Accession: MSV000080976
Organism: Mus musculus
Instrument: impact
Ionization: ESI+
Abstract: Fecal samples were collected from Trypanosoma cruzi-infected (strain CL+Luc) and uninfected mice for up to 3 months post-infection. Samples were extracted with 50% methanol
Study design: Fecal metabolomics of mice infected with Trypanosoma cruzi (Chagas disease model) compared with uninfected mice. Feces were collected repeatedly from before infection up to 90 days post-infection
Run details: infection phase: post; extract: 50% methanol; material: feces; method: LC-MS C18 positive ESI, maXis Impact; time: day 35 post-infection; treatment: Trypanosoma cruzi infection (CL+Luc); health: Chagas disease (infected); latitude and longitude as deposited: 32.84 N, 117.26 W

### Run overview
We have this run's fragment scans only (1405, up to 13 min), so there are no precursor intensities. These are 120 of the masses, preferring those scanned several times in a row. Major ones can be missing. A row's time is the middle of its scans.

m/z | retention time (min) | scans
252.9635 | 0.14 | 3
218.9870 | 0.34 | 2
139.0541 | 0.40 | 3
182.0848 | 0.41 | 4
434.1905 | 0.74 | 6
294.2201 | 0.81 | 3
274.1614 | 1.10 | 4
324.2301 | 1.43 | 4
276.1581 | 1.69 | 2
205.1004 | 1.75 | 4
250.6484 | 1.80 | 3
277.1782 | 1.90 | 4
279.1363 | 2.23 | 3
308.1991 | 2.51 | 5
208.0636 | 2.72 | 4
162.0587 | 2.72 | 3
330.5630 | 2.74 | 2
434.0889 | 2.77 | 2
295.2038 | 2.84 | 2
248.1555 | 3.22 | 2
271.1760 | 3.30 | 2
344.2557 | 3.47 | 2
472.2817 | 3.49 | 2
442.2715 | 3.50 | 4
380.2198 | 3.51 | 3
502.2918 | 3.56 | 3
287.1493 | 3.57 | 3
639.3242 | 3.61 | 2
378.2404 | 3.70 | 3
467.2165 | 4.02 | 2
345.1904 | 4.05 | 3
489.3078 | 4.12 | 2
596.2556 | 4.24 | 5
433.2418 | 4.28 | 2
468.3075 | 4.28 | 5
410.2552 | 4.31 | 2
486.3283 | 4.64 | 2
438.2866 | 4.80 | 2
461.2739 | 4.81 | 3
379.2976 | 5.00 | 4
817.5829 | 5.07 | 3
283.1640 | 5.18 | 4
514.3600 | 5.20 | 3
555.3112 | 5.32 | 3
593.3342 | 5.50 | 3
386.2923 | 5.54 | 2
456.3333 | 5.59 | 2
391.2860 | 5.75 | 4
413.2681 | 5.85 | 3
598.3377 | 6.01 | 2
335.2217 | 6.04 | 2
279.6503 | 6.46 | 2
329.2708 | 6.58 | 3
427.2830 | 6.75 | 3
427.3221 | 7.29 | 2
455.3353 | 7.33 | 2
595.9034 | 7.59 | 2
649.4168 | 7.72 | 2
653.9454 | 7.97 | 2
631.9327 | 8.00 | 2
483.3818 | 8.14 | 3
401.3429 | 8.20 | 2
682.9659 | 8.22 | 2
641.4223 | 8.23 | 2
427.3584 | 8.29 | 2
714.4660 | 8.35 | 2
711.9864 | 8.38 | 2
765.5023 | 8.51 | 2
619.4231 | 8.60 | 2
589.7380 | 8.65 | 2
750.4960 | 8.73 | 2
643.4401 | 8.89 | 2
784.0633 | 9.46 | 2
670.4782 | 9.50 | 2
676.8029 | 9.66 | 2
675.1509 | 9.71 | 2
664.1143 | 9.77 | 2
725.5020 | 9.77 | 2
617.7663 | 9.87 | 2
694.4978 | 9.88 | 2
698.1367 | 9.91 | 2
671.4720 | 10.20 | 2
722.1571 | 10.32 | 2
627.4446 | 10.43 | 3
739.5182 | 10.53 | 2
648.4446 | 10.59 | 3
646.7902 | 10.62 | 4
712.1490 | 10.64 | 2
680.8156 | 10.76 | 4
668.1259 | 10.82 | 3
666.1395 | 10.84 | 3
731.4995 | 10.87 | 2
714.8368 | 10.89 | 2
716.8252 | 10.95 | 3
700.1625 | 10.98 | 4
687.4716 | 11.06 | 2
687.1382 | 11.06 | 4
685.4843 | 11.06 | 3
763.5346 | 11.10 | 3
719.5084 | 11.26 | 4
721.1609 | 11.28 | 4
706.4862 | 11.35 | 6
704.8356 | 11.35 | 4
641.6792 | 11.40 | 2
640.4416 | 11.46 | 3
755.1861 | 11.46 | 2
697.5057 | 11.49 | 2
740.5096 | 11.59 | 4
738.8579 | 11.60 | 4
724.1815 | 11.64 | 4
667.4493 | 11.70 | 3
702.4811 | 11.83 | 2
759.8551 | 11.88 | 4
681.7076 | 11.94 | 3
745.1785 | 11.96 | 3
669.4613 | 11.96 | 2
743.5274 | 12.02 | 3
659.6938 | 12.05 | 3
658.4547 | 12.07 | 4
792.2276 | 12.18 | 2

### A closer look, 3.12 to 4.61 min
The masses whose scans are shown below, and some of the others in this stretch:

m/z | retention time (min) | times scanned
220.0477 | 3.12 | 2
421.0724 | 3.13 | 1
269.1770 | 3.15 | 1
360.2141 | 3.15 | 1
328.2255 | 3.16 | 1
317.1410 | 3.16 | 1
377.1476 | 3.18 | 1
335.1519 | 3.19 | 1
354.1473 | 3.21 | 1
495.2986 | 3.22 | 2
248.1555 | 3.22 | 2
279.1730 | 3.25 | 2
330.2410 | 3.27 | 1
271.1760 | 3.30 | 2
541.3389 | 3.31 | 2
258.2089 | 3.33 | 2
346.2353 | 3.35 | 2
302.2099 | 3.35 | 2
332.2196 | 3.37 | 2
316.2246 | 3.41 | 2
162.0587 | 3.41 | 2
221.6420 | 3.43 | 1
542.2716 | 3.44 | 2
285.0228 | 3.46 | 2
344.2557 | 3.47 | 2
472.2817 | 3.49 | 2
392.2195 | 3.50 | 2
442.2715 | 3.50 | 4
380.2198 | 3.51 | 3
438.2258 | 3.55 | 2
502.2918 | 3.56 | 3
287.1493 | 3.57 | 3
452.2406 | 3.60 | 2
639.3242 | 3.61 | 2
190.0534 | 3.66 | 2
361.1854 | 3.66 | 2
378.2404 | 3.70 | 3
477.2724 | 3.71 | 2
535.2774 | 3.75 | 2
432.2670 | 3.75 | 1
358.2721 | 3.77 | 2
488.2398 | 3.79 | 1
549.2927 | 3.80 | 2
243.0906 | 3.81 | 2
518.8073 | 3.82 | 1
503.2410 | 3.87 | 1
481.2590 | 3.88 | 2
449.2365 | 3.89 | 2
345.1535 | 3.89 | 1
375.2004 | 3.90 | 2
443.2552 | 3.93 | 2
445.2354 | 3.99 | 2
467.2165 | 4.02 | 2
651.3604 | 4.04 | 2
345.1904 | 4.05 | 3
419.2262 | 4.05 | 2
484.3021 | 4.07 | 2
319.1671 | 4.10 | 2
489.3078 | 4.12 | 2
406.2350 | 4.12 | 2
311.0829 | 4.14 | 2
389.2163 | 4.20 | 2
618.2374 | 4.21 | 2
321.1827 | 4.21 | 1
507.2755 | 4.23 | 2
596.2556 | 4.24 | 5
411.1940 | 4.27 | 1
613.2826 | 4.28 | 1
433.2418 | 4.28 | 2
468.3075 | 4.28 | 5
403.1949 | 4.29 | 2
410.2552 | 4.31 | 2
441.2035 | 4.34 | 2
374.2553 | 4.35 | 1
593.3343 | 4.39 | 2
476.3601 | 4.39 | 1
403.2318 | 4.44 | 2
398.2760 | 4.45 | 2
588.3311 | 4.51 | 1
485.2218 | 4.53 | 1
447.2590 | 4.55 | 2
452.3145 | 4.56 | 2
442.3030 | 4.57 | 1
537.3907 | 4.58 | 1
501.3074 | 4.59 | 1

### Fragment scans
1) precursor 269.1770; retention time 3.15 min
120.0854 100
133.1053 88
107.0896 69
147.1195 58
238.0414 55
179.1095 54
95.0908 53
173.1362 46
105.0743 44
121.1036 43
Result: Tentative composition C15H25O4+. This scan alone may not settle the call. Some main peaks are unassigned, so the spectrum may be mixed.

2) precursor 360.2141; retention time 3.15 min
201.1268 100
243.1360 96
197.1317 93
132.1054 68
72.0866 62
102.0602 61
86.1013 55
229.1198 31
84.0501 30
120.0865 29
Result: Likely formula C16H29N3O6 ([M+H]+, ion C16H30N3O6+).

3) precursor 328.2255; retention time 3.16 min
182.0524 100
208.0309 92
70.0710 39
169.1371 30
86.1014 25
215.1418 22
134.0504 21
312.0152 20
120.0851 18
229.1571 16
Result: Tentative composition C16H30N3O4+. This scan alone may not settle the call. Some main peaks are unassigned, so the spectrum may be mixed.

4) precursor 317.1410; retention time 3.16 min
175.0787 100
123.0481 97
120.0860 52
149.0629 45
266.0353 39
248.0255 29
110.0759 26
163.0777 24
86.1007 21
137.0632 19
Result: Tentative composition C18H21O5+. This scan alone may not settle the call. Some main peaks are unassigned, so the spectrum may be mixed.

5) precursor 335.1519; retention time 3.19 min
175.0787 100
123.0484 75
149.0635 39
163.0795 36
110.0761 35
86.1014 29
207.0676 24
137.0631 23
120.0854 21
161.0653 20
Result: Likely formula C18H22O6 ([M+H]+, ion C18H23O6+). Some main peaks are unassigned, so the spectrum may be mixed.

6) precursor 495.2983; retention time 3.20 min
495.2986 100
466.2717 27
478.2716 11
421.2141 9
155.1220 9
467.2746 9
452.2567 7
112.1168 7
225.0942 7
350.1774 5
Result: Likely formula C28H38N4O4 ([M+H]+, ion C28H39N4O4+). Confidence 0.77. Class: Macrolactams.
Assigned peaks:
495.2986: C28H39N4O4+ (precursor)
478.2716: C28H36N3O4+ loss of NH3
466.2717: C27H36N3O4+ loss of CH3N
452.2567: C26H34N3O4+ loss of C2H5N
421.2141: C25H29N2O4+ loss of C3H10N2
350.1774: C22H24NO3+
225.0942: C15H13O2+
Structure candidates for C28H38N4O4 [M+H]+, most likely first:
O=C1CC2NCCCNCCCCN(CCCN1)C(=O)CCc1ccc(O)c(c1)Oc1ccc2cc1 (in silico) 0.17
something else 0.83

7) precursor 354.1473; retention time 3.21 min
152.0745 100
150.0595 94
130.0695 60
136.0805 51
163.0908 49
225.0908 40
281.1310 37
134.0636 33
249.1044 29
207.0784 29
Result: Tentative composition C19H20N3O4+. Some main peaks are unassigned, so the spectrum may be mixed.

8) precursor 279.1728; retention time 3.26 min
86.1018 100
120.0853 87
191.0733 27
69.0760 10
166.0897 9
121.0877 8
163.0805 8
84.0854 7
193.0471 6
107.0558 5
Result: Composition C15H23N2O3+; not identified further. This scan alone may not settle the call. Some main peaks are unassigned, so the spectrum may be mixed.

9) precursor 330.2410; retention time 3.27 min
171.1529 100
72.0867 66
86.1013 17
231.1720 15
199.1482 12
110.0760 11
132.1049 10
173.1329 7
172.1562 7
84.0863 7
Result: Tentative composition C16H32N3O4+. This scan alone may not settle the call. Some main peaks are unassigned, so the spectrum may be mixed.

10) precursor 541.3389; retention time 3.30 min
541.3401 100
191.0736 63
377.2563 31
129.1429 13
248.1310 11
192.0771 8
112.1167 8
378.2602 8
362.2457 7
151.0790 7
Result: Likely formula C30H44N4O5 ([M+H]+, ion C30H45N4O5+). Confidence 0.86.
Assigned peaks:
541.3401: C30H45N4O5+ (precursor)
377.2563: C20H33N4O3+
362.2457: C20H32N3O3+
248.1310: C14H18NO3+
191.0736: C14H9N+•

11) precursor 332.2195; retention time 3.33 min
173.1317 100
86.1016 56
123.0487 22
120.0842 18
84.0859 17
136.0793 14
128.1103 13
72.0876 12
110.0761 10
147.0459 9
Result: Tentative composition C15H30N3O5+. This scan alone may not settle the call. Some main peaks are unassigned, so the spectrum may be mixed.

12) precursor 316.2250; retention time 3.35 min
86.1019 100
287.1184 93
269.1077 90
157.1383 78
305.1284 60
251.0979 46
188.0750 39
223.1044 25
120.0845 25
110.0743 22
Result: Tentative composition C15H30N3O4+. This scan alone may not settle the call. Some main peaks are unassigned, so the spectrum may be mixed.

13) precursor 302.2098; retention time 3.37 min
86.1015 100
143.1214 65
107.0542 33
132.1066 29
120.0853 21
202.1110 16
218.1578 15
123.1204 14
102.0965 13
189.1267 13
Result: Tentative composition C14H28N3O4+. Some main peaks are unassigned, so the spectrum may be mixed.

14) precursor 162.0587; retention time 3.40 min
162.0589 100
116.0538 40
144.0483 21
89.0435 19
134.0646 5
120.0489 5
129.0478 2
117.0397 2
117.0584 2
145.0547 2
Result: Composition C6H12NO2S+; not identified further. This scan alone may not settle the call. Confidence 0.96.
Assigned peaks:
162.0589: C6H12NO2S+ (precursor)
144.0483: C6H10NOS+ loss of H2O
134.0646: C5H12NOS+ loss of CO
120.0489: C4H10NOS+ loss of C2H2O
116.0538: C5H10NS+ loss of CH2O2
89.0435: C4H9S+ loss of C2H3NO2

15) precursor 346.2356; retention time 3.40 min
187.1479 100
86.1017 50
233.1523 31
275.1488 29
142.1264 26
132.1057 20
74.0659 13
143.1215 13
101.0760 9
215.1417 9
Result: Likely formula C16H31N3O5 ([M+H]+, ion C16H32N3O5+).

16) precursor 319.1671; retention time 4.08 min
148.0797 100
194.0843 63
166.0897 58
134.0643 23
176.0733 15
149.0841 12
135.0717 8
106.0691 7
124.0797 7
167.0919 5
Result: Composition C17H23N2O4+; not identified further. This scan alone may not settle the call. Some main peaks are unassigned, so the spectrum may be mixed.

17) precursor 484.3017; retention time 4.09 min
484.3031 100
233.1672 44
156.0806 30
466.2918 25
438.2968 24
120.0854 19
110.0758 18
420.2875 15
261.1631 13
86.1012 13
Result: Losses from the precursor: H2O to 466.2918, CH2O2 to 438.2968, CH2O2 + H2O to 420.2875.

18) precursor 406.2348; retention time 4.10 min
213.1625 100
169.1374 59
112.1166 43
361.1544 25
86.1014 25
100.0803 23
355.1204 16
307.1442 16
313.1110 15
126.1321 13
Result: Tentative composition C21H32N3O5+. This scan alone may not settle the call. Some main peaks are unassigned, so the spectrum may be mixed.

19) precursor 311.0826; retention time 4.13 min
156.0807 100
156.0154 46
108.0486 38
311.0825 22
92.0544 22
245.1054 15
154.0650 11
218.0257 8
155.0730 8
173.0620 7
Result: Likely Sulfadimethoxine, COc1cc(NS(=O)(=O)c2ccc(N)cc2)nc(OC)n1 (C12H14N4O4S, [M+H]+). Confidence 0.79. Class: Benzene and substituted derivatives.
Assigned peaks:
311.0825: C12H15N4O4S+ (precursor)
245.1054: C12H13N4O2+ loss of H2O2S
218.0257: C6H8N3O4S+ from *S(=O)(=O)Nc1cc(OC)nc(OC)n1
108.0486: C3H10NOS+
92.0544: C3H10NS+
Structure candidates for C12H14N4O4S [M+H]+, most likely first:
Sulfadimethoxine, COc1cc(NS(=O)(=O)c2ccc(N)cc2)nc(OC)n1 0.79
sulphamoprine, COc1cc(OC)nc(NS(=O)(=O)c2ccc(N)cc2)n1 0.09
Sulfadoxine, COc1ncnc(NS(=O)(=O)c2ccc(N)cc2)c1OC 0.05
something else 0.07

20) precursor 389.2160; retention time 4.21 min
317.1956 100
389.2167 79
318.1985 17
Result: Tentative composition C17H34NaO8+. Confidence 0.80.
Assigned peaks:
389.2167: C17H34NaO8+ (precursor)
317.1956: C14H30NaO6+ loss of C3H4O2
Structure candidates for C17H34O8 [M+Na]+, most likely first:
CCCCOCCOCCOCCOCCOCCOCCC(=O)O 0.37
something else 0.63

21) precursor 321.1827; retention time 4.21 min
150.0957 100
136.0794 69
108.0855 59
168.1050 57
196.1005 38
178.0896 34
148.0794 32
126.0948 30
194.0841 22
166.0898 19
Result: Tentative composition C17H25N2O4+. This spectrum alone may not be enough to confirm it. Some main peaks are unassigned, so the spectrum may be mixed.

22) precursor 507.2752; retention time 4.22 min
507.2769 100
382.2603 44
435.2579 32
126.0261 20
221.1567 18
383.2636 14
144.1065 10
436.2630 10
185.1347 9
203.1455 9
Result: Tentative composition C23H43N2O8S+. Confidence 0.51.
Assigned peaks:
507.2769: C23H43N2O8S+ (precursor)
435.2579: C20H39N2O6S+ loss of C3H4O2
221.1567: C14H21O2+
203.1455: C14H19O+
185.1347: C14H17+
126.0261: C5H6N2S+•

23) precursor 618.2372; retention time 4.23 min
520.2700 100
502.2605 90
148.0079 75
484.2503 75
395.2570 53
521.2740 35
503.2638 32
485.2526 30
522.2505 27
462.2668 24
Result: Tentatively 3-Sulfocholyltaurine, CC(CCC(=O)NCCS(=O)(=O)O)C1CCC2C3C(O)CC4CC(OS(=O)(=O)O)CCC4(C)C3CC(O)C12C or a related isomer (C26H45NO10S2, [M+Na]+). Confidence 0.51.
Assigned peaks:
148.0079: C4H6NO3S+
Structure candidates for C26H45NO10S2 [M+Na]+, most likely first:
3-Sulfocholyltaurine, CC(CCC(=O)NCCS(=O)(=O)O)C1CCC2C3C(O)CC4CC(OS(=O)(=O)O)CCC4(C)C3CC(O)C12C 0.13
CC(CCC(=O)NCCS(=O)(=O)O)C1CCC2C3C(OS(=O)(=O)O)CC4CC(O)CCC4(C)C3CC(O)C12C 0.09
CC(CCC(=O)NCCS(=O)(=O)O)C1CCC2C3C(OS(=O)(=O)O)C(O)C4CC(O)CCC4(C)C3CCC12C 0.07
something else 0.71

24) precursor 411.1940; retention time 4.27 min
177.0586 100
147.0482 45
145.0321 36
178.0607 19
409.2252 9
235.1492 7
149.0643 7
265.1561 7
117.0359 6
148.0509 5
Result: Composition C23H27N2O5+; not identified further. This scan alone may not settle the call.

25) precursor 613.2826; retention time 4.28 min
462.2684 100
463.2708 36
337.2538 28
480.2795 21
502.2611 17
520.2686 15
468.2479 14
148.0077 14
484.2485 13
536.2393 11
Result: Appears at about the same time as scan 23, and the two masses fit one molecule, C26H45NO10S2, as [M+Na]+ there and [M+NH4]+ here. So this ion is probably C26H49N2O10S2+.
Assigned peaks:
536.2393: C24H42NO8S2+ loss of C2H7NO2
148.0077: C4H6NO3S+
Structure candidates for C26H45NO10S2 [M+NH4]+, most likely first:
3-Sulfocholyltaurine, CC(CCC(=O)NCCS(=O)(=O)O)C1CCC2C3C(O)CC4CC(OS(=O)(=O)O)CCC4(C)C3CC(O)C12C 0.42
CC(CCC(=O)NCCS(=O)(=O)O)C1CCC2C3C(OS(=O)(=O)O)CC4CC(O)CCC4(C)C3CC(O)C12C 0.06
something else 0.52

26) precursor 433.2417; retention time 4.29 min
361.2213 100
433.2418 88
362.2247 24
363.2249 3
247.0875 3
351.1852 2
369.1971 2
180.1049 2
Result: Likely formula C19H38O9 ([M+Na]+, ion C19H38NaO9+). Confidence 0.72. Class: Carboxylic acids and derivatives.
Assigned peaks:
433.2418: C19H38NaO9+ (precursor)
361.2213: C16H34NaO7+ loss of C3H4O2
Structure candidates for C19H38O9 [M+Na]+, most likely first:
CCCCOCCOCCOCCOCCOCCOCCOCCC(=O)O 0.23
something else 0.77

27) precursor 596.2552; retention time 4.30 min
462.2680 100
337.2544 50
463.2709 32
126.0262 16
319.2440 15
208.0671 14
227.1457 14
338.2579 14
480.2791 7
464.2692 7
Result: Comes out with scan 23, and together they fit one molecule, C26H45NO10S2, as [M+Na]+ there and [M+H]+ here. Tentatively 3-Sulfocholyltaurine, CC(CCC(=O)NCCS(=O)(=O)O)C1CCC2C3C(O)CC4CC(OS(=O)(=O)O)CCC4(C)C3CC(O)C12C or a related isomer (C26H45NO10S2, [M+H]+). Confidence 0.53.
Assigned peaks:
337.2544: C24H33O+
319.2440: C24H31+
227.1457: C16H19O+
208.0671: C7H14NO4S+
Structure candidates for C26H45NO10S2 [M+H]+, most likely first:
3-Sulfocholyltaurine, CC(CCC(=O)NCCS(=O)(=O)O)C1CCC2C3C(O)CC4CC(OS(=O)(=O)O)CCC4(C)C3CC(O)C12C 0.40
CC(CCC(=O)NCCS(=O)(=O)O)C1CCC2C3C(OS(=O)(=O)O)CC4CC(O)CCC4(C)C3CC(O)C12C 0.13
CC(CCC(=O)NCCS(=O)(=O)O)C1CCC2C3C(OS(=O)(=O)O)C(O)C4CC(O)CCC4(C)C3CCC12C 0.06
something else 0.41

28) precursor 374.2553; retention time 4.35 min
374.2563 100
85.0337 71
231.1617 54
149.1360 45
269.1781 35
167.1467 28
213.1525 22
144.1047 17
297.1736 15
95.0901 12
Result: Tentative composition C19H36NO6+.

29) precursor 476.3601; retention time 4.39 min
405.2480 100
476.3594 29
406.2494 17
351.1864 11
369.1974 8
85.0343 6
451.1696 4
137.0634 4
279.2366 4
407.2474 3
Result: Tentative composition C25H50NO7+. Some main peaks are unassigned, so the spectrum may be mixed.

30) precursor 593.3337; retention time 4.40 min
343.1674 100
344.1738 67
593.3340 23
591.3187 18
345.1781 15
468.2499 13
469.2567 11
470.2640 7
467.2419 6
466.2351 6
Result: Likely formula C33H44N4O6 ([M+H]+, ion C33H45N4O6+). Confidence 0.88. Class: Tetrapyrroles and derivatives.
Assigned peaks:
593.3340: C33H45N4O6+ (precursor)
466.2351: C26H32N3O5+
344.1738: C14H24N4O6+•
343.1674: C19H23N2O4+
Structure candidates for C33H44N4O6 [M+H]+, most likely first:
CCC1=C(C)C(=O)NC1CC1=NC(=Cc2[nH]c(CC3NC(=O)C(CC)C3C)c(C)c2CCC(=O)O)C(CCC(=O)O)=C1C (in silico) 0.12
CCC=C(C)C(Cc1[nH]c(C=C2N=C(CC3NC(=O)C(C)=C3CC)C(C)=C2CCC(=O)O)c(CCC(=O)O)c1C)NC=O 0.04
something else 0.84

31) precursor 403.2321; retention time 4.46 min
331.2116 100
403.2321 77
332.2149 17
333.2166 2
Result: Likely formula C18H36O8 ([M+Na]+, ion C18H36NaO8+). Confidence 0.85.
Assigned peaks:
403.2321: C18H36NaO8+ (precursor)
331.2116: C15H32NaO6+ loss of C3H4O2

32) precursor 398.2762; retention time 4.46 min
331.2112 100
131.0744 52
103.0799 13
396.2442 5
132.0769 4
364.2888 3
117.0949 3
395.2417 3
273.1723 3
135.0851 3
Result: Elutes with scan 31, and together they fit one molecule, C18H36O8, as [M+Na]+ there and [M+NH4]+ here. So this ion is probably C18H40NO8+.

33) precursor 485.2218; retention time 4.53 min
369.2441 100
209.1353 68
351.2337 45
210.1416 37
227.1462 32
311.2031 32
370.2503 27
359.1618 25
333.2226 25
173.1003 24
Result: Composition C24H37O8S+; not identified further. This scan alone may not settle the call.

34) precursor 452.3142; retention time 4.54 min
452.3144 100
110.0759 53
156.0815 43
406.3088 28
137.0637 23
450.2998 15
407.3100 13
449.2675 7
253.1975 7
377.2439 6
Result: Tentative composition C24H42N3O5+.

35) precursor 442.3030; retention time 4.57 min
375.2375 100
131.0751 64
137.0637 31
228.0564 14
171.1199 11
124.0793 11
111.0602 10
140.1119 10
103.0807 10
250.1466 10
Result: Tentative composition C20H44NO9+. This spectrum alone may not be enough to confirm it.

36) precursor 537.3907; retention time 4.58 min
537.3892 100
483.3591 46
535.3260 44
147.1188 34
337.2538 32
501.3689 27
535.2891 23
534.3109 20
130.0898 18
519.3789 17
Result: Unknown.

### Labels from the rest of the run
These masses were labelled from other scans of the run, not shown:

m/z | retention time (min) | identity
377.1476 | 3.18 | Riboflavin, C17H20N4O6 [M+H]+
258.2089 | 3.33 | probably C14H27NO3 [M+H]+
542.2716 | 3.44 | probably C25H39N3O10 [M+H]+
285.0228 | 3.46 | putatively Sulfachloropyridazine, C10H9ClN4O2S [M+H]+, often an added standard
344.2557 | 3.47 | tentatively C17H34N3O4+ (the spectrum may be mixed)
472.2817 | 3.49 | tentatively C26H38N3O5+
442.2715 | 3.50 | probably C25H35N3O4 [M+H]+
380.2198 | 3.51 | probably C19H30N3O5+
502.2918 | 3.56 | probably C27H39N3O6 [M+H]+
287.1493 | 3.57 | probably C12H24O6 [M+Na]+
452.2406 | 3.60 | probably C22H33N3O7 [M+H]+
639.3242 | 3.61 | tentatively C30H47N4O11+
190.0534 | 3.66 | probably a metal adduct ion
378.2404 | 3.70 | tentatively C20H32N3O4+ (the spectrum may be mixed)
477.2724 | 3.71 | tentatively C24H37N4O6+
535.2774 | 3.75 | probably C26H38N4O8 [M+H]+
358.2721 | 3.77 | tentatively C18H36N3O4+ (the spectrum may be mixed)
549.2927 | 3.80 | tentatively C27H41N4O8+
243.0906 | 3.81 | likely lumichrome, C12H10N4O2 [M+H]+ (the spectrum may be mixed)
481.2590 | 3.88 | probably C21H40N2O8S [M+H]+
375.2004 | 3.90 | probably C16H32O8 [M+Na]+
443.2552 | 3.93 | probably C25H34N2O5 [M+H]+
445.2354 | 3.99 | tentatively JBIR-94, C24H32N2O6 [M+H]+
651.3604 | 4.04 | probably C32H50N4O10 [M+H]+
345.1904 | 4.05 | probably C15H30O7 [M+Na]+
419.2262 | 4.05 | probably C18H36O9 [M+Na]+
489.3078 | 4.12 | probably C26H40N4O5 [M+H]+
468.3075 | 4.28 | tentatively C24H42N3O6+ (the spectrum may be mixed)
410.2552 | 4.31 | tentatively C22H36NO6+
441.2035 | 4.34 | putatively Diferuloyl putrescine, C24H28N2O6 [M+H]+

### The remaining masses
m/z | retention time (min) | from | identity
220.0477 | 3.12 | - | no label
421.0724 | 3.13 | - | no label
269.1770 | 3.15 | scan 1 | tentatively C15H25O4+ (the spectrum may be mixed)
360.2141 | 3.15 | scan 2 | probably C16H29N3O6 [M+H]+
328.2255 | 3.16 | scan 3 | tentatively C16H30N3O4+ (the spectrum may be mixed)
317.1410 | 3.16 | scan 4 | tentatively C18H21O5+ (the spectrum may be mixed)
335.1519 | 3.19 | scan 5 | probably C18H22O6 [M+H]+ (the spectrum may be mixed)
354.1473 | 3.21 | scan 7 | tentatively C19H20N3O4+ (the spectrum may be mixed)
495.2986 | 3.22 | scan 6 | probably C28H38N4O4 [M+H]+
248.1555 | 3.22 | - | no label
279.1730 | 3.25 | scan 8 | probably C15H23N2O3+ (the spectrum may be mixed)
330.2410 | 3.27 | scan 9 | tentatively C16H32N3O4+ (the spectrum may be mixed)
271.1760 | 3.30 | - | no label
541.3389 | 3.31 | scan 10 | probably C30H44N4O5 [M+H]+
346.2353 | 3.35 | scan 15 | probably C16H31N3O5 [M+H]+
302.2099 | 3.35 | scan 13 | tentatively C14H28N3O4+ (the spectrum may be mixed)
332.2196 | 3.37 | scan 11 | tentatively C15H30N3O5+ (the spectrum may be mixed)
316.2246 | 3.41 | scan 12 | tentatively C15H30N3O4+ (the spectrum may be mixed)
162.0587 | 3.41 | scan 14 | probably C6H12NO2S+
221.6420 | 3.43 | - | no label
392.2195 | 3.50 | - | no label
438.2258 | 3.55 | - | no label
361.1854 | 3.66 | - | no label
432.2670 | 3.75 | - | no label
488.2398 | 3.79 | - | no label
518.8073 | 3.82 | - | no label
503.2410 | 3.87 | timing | probably [M+Na]+ of the molecule that gives 481.2590 (C21H40N2O8S)
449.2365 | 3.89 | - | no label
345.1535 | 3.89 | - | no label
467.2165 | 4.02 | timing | probably [M+Na]+ of the molecule that gives 445.2354 (tentatively JBIR-94)
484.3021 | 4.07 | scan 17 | no label
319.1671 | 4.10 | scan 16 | probably C17H23N2O4+ (the spectrum may be mixed)
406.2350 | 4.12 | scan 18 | tentatively C21H32N3O5+ (the spectrum may be mixed)
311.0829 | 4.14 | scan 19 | likely Sulfadimethoxine, C12H14N4O4S [M+H]+, often an added standard
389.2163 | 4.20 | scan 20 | tentatively C17H34NaO8+
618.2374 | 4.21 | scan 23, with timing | probably [M+Na]+ of the molecule that gives 596.2556 (tentatively 3-Sulfocholyltaurine or an isomer)
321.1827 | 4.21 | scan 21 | tentatively C17H25N2O4+ (the spectrum may be mixed)
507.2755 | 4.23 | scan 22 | tentatively C23H43N2O8S+
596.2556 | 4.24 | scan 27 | tentatively 3-Sulfocholyltaurine or an isomer, C26H45NO10S2 [M+H]+
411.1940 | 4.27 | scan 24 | probably C23H27N2O5+
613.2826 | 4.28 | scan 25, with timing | probably [M+NH4]+ of the molecule that gives 596.2556 (tentatively 3-Sulfocholyltaurine or an isomer)
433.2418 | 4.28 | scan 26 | probably C19H38O9 [M+Na]+
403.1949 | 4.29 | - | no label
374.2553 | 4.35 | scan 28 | tentatively C19H36NO6+
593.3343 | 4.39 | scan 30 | probably C33H44N4O6 [M+H]+
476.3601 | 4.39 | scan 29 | tentatively C25H50NO7+ (the spectrum may be mixed)
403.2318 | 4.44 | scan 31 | probably C18H36O8 [M+Na]+
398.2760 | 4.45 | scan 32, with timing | probably [M+NH4]+ of the molecule that gives 403.2318 (C18H36O8)
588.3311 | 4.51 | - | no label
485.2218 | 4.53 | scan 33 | probably C24H37O8S+
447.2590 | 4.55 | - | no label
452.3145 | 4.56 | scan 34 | tentatively C24H42N3O5+
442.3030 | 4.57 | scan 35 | tentatively C20H44NO9+
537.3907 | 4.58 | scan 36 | no label
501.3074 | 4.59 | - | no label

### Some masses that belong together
- At 3.88 min, 2 masses probably come from one molecule, C21H40N2O8S: 481.2590 [M+H]+ and 503.2410 [M+Na]+.
- At 3.99 min, 2 masses probably come from one molecule, tentatively JBIR-94 (C24H32N2O6): 445.2354 [M+H]+ and 467.2165 [M+Na]+.
- At 4.24 min, 3 masses probably come from one molecule, tentatively 3-Sulfocholyltaurine or an isomer (C26H45NO10S2): 596.2556 [M+H]+, 618.2374 [M+Na]+ and 613.2826 [M+NH4]+.
- At 4.44 min, 2 masses probably come from one molecule, C18H36O8: 403.2318 [M+Na]+ and 398.2760 [M+NH4]+.